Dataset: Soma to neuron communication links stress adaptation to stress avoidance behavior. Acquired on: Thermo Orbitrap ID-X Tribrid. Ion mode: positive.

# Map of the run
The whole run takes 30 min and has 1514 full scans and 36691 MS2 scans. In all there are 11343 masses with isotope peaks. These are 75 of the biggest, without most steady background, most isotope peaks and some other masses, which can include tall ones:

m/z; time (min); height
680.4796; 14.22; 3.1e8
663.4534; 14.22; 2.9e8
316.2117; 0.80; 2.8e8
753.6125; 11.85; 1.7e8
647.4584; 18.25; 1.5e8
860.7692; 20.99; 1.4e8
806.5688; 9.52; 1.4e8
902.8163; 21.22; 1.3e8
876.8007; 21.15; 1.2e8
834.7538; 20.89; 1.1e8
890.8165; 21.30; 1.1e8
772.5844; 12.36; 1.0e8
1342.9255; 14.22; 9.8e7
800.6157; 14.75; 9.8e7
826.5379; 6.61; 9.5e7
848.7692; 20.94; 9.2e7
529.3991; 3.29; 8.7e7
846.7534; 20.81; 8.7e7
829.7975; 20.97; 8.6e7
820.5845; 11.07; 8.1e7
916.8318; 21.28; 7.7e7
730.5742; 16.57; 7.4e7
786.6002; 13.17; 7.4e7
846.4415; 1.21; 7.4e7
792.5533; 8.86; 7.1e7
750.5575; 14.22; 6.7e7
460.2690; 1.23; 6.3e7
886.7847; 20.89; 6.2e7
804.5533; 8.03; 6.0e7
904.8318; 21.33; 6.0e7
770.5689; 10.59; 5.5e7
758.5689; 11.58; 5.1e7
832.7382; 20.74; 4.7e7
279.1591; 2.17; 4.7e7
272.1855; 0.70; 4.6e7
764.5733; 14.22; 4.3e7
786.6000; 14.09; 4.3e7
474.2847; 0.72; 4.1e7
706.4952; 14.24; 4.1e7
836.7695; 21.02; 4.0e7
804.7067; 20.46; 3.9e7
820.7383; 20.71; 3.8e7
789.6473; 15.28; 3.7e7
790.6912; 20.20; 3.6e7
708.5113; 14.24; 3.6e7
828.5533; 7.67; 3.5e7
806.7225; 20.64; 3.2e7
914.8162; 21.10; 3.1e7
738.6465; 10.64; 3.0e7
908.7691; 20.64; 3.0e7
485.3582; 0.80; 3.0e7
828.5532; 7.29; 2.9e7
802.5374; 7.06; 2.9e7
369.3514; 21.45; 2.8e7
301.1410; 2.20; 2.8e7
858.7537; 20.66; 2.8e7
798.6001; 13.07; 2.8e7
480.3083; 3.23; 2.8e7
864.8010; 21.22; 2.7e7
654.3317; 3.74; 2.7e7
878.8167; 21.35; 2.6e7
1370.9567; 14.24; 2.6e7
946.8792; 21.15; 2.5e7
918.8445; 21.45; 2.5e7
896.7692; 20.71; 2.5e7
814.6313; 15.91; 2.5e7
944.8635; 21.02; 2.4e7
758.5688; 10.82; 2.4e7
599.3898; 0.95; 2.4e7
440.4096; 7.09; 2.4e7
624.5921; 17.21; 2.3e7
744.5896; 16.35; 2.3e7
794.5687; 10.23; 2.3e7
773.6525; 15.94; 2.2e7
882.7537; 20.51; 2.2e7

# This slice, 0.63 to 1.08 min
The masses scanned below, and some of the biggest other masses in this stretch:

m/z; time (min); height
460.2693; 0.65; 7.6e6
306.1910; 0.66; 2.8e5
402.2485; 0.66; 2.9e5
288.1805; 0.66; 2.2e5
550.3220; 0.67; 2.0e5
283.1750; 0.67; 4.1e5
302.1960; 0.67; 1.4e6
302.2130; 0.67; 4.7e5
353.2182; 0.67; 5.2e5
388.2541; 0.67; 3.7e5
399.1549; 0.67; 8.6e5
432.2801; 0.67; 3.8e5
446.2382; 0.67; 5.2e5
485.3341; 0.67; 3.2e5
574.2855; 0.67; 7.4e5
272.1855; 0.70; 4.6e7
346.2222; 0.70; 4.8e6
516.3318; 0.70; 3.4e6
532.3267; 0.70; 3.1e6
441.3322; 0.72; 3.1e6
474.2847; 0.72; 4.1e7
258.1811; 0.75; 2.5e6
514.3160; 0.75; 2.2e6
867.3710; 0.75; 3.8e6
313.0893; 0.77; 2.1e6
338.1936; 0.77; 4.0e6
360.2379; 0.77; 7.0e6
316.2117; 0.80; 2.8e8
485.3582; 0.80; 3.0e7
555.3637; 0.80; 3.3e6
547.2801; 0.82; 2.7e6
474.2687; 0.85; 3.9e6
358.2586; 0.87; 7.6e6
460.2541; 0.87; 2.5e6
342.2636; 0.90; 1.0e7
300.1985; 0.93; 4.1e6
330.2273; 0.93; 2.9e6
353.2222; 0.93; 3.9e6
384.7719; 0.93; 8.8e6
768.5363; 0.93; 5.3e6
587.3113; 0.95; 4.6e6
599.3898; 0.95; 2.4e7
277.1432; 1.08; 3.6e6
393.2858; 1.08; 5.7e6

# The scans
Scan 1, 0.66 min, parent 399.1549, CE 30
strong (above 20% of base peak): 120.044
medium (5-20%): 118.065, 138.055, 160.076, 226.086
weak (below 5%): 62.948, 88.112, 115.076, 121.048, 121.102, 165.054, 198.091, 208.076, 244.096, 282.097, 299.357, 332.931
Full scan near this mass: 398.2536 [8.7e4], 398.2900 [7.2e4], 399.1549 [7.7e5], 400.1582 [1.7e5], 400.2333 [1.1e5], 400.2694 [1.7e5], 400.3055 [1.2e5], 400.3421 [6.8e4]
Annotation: Tentatively Nc1ccccc1C(=O)OCC1OC(n2ccc3ccccc32)C(O)C(O)C1O (C21H22N2O6, [M+H]+). (p = 0.65).
Possible structures for C21H22N2O6 [M+H]+ (probability): Nc1ccccc1C(=O)OCC1OC(n2ccc3ccccc32)C(O)C(O)C1O 65%; other 35%
Fragment ions: 226.086: C14H12NO2+ loss of C7H11NO4; 160.076: C10H10NO+; 138.055: C7H8NO2+; 120.044: C7H6NO+; 118.065: C8H8N+

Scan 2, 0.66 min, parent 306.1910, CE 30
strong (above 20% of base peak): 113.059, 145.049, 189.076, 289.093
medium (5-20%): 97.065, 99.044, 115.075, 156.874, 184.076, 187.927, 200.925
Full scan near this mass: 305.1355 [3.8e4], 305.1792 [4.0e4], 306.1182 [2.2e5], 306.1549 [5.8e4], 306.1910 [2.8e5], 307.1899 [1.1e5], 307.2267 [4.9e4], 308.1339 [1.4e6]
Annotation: The ion is C14H28NO6+. (p = 0.93).
Fragment ions: 189.076: C8H13O5+ loss of C6H15NO; 145.049: C6H9O4+ loss of C8H19NO2; 115.075: C6H11O2+ loss of C8H17NO4; 113.059: C6H9O2+ loss of C8H19NO4; 99.044: C5H7O2+; 97.065: C6H9O+

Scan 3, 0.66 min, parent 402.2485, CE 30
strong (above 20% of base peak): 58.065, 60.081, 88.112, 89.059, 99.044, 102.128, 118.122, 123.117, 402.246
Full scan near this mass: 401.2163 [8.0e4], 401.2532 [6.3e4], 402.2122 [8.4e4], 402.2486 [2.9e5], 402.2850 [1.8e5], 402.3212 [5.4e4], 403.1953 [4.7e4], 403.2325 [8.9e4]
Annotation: Best ion formula, uncertain: C20H36NO7+. Another ion of the same compound would help confirm this. (p = 0.84) The spectrum may be mixed.
Fragment ions: 402.246: C20H36NO7+ (precursor); 123.117: C9H15+; 118.122: C6H16NO+; 102.128: C6H16N+; 99.044: C5H7O2+; 89.059: C4H9O2+; 88.112: C5H14N+; 60.081: C3H10N+; 58.065: C3H8N+

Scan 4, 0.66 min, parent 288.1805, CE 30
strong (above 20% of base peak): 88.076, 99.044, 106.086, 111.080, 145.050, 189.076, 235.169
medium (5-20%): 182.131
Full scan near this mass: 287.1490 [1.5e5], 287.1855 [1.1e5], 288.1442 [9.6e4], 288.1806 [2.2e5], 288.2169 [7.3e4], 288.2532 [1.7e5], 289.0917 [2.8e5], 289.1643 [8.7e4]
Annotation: Best ion formula, uncertain: C14H26NO5+. (p = 0.61) The spectrum may be mixed.
Possible structures for C14H25NO5 [M+H]+ (probability): O=C(O)CCC(=O)OCCN(CCO)C1CCCCC1 (in silico) 11%; other 89%
Fragment ions: 189.076: C8H13O5+ loss of C6H13N; 145.050: C6H9O4+ loss of C8H17NO; 111.080: C7H11O+ loss of C7H15NO4; 106.086: C4H12NO2+ loss of C10H14O3; 99.044: C5H7O2+ loss of C9H19NO3; 88.076: C4H10NO+

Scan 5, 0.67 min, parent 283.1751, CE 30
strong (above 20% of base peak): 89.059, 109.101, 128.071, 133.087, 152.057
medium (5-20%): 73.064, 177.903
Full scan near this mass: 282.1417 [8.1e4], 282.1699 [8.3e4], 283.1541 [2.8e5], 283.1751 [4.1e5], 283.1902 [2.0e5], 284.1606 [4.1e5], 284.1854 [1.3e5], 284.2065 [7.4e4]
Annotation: Tentatively Hexaethylene glycol, OCCOCCOCCOCCOCCOCCO (C12H26O7, [M+H]+). (p = 0.56) Class: Organooxygen compounds. The spectrum may be mixed.
Possible structures for C12H26O7 [M+H]+ (probability): Hexaethylene glycol, OCCOCCOCCOCCOCCOCCO 56%; other 44%
Fragment ions: 133.087: C6H13O3+ loss of C6H14O4; 109.101: C8H13+; 89.059: C4H9O2+ loss of C8H18O5; 73.064: C4H9O+

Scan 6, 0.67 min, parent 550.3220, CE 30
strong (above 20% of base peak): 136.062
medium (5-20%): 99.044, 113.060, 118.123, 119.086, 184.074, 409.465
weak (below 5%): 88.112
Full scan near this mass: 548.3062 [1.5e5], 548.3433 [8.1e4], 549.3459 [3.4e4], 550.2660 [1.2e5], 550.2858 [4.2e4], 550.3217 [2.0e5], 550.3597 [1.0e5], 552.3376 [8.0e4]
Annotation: By mass alone: 136.062 C5H6N5+, 119.086 C9H11+, 118.123 C6H16NO+, 113.060 C6H9O2+, 99.044 C5H7O2+. Commonly read as 136.062 (protonated adenine), though other structures fit. No formula scored well. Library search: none. The spectrum may be mixed.

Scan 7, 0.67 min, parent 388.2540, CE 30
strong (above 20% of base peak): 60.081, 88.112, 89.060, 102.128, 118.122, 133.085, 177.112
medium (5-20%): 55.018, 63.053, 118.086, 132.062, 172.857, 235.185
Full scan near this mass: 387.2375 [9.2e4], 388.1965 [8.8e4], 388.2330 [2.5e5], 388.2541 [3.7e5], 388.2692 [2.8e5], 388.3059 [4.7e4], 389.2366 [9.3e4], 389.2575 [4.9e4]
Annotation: Best ion formula, uncertain: C16H38NO9+. (p = 0.74) The spectrum may be mixed.
Fragment ions: 177.112: C8H17O4+; 133.085: C6H13O3+; 89.060: C4H9O2+; 55.018: C3H3O+

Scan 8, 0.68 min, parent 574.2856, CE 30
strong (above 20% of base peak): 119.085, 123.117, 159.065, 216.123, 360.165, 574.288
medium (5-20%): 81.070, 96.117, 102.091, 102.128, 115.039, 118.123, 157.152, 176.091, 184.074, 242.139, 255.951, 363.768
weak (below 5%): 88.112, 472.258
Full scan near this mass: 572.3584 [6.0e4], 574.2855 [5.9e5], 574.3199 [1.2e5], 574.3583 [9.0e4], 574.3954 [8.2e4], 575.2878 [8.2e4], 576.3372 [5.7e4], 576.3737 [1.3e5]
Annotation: Best ion formula, uncertain: C27H44NO12+. (p = 0.78).
Fragment ions: 574.288: C27H44NO12+ (precursor); 360.165: C16H26NO8+; 242.139: C12H20NO4+; 216.123: C10H18NO4+; 176.091: C7H14NO4+; 159.065: C7H11O4+; 123.117: C9H15+; 119.085: C9H11+; 118.123: C6H16NO+; 115.039: C5H7O3+; 102.128: C6H16N+; 102.091: C5H12NO+; 88.112: C5H14N+; 81.070: C6H9+

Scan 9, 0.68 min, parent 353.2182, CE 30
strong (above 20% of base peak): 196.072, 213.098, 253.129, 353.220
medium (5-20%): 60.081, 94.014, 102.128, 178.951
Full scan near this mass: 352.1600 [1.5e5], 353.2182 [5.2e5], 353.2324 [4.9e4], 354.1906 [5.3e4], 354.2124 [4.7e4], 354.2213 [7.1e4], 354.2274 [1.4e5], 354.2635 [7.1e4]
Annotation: By mass alone: 102.128 C6H16N+, 60.081 C3H10N+. No formula scored well. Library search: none.

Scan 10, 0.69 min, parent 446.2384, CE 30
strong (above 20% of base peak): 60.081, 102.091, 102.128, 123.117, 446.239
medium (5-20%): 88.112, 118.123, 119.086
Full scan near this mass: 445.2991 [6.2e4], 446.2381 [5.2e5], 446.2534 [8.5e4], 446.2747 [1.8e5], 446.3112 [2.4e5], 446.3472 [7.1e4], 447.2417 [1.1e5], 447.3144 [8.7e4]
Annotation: Candidate ion formulas, none certain: C21H36NO9+ 0.90. Assuming C21H36NO9+: assigned product ions: 123.117 C9H15+, 119.086 C9H11+. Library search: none. The spectrum may be mixed.

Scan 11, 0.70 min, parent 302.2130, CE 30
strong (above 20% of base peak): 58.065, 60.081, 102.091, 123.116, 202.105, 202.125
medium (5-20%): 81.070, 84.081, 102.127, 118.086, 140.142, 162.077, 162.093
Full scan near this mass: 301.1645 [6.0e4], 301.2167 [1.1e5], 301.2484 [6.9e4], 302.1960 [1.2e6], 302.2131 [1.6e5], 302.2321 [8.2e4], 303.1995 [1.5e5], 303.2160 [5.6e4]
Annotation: By mass alone: 123.116 C9H15+, 118.086 C5H12NO2+, 102.127 C6H16N+, 102.091 C5H12NO+, 84.081 C5H10N+, 81.070 C6H9+, 60.081 C3H10N+, 58.065 C3H8N+. No formula scored well. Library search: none. The spectrum may be mixed.

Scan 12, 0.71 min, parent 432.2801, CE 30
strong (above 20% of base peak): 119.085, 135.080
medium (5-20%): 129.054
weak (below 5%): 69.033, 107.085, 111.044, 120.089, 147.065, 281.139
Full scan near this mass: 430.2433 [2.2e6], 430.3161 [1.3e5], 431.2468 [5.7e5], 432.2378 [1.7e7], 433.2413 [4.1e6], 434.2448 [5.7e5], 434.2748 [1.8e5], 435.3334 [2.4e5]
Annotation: Likely Nonaethylene glycol, OCCOCCOCCOCCOCCOCCOCCOCCOCCO (C18H38O10, [M+NH4]+). (p = 0.85) Class: Organooxygen compounds. A better scan would help confirm this. The spectrum may be mixed.
Possible structures for C18H38O10 [M+NH4]+ (probability): Nonaethylene glycol, OCCOCCOCCOCCOCCOCCOCCOCCOCCO 85%; other 15%
Fragment ions: 147.065: C6H11O4+; 135.080: C9H11O+; 129.054: C6H9O3+; 119.085: C9H11+; 69.033: C4H5O+

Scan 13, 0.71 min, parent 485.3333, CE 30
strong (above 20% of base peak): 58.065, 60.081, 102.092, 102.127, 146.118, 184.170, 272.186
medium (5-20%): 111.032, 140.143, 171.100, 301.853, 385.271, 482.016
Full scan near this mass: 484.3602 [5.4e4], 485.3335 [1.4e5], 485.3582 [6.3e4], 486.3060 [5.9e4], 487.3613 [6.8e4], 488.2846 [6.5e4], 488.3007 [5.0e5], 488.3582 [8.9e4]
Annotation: By mass alone: 146.118 C7H16NO2+, 140.143 C9H18N+, 102.127 C6H16N+, 102.092 C5H12NO+, 60.081 C3H10N+, 58.065 C3H8N+. Candidate ion formulas, none certain: C24H45N4O6+ 0.43. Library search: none.

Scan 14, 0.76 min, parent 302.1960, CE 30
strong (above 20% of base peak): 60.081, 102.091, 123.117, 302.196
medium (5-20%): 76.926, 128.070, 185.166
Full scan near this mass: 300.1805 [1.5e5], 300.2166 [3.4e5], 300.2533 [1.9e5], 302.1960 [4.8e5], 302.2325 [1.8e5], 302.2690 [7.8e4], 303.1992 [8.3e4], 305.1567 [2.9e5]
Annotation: The ion is C15H28NO5+. (p = 0.99).
Fragment ions: 302.196: C15H28NO5+ (precursor); 128.070: C6H10NO2+ loss of C9H18O3; 123.117: C9H15+ loss of C6H13NO5; 102.091: C5H12NO+; 60.081: C3H10N+

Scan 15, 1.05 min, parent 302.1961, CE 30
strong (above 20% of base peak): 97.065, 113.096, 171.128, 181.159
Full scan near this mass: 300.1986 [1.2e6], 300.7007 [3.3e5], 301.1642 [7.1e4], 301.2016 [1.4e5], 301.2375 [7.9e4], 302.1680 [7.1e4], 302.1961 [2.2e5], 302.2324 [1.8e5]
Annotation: The ion is C15H28NO5+. (p = 0.95).
Fragment ions: 113.096: C7H13O+ loss of C8H15NO4; 97.065: C6H9O+

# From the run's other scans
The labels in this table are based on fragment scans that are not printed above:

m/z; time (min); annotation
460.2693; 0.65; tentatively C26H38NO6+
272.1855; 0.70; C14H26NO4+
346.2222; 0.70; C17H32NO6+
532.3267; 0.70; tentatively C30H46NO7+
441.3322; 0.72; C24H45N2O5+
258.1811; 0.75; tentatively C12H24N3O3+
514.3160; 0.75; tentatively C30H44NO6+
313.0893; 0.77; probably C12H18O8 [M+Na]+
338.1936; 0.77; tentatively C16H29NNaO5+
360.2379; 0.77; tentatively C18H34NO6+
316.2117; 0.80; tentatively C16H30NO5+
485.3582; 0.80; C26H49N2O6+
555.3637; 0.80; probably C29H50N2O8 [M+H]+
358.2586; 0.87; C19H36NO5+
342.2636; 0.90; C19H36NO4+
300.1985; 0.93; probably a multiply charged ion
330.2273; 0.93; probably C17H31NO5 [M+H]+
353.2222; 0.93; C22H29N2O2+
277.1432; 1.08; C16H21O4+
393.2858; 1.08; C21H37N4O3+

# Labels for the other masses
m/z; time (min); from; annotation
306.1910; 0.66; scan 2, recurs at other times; C14H28NO6+ (perhaps background, or a peak's tail)
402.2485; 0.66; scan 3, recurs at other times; tentatively C20H36NO7+ (the spectrum may be mixed) (perhaps background, or a peak's tail)
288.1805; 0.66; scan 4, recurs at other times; tentatively C14H26NO5+ (the spectrum may be mixed) (perhaps background, or a peak's tail)
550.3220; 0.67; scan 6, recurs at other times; unlabelled (perhaps background, or a peak's tail)
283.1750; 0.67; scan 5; tentatively Hexaethylene glycol, C12H26O7 [M+H]+ (the spectrum may be mixed), usually a lab contaminant
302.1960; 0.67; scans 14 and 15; C15H28NO5+
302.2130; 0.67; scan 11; unlabelled
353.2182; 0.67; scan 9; unlabelled
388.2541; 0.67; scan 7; tentatively C16H38NO9+ (the spectrum may be mixed)
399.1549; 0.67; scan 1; tentatively Nc1ccccc1C(=O)OCC1OC(n2ccc3ccccc32)C(O)C(O)C1O, C21H22N2O6 [M+H]+
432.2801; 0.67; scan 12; likely Nonaethylene glycol, C18H38O10 [M+NH4]+ (the spectrum may be mixed), usually a lab contaminant
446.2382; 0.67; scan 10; unlabelled
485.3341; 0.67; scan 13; unlabelled
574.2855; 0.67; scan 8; tentatively C27H44NO12+
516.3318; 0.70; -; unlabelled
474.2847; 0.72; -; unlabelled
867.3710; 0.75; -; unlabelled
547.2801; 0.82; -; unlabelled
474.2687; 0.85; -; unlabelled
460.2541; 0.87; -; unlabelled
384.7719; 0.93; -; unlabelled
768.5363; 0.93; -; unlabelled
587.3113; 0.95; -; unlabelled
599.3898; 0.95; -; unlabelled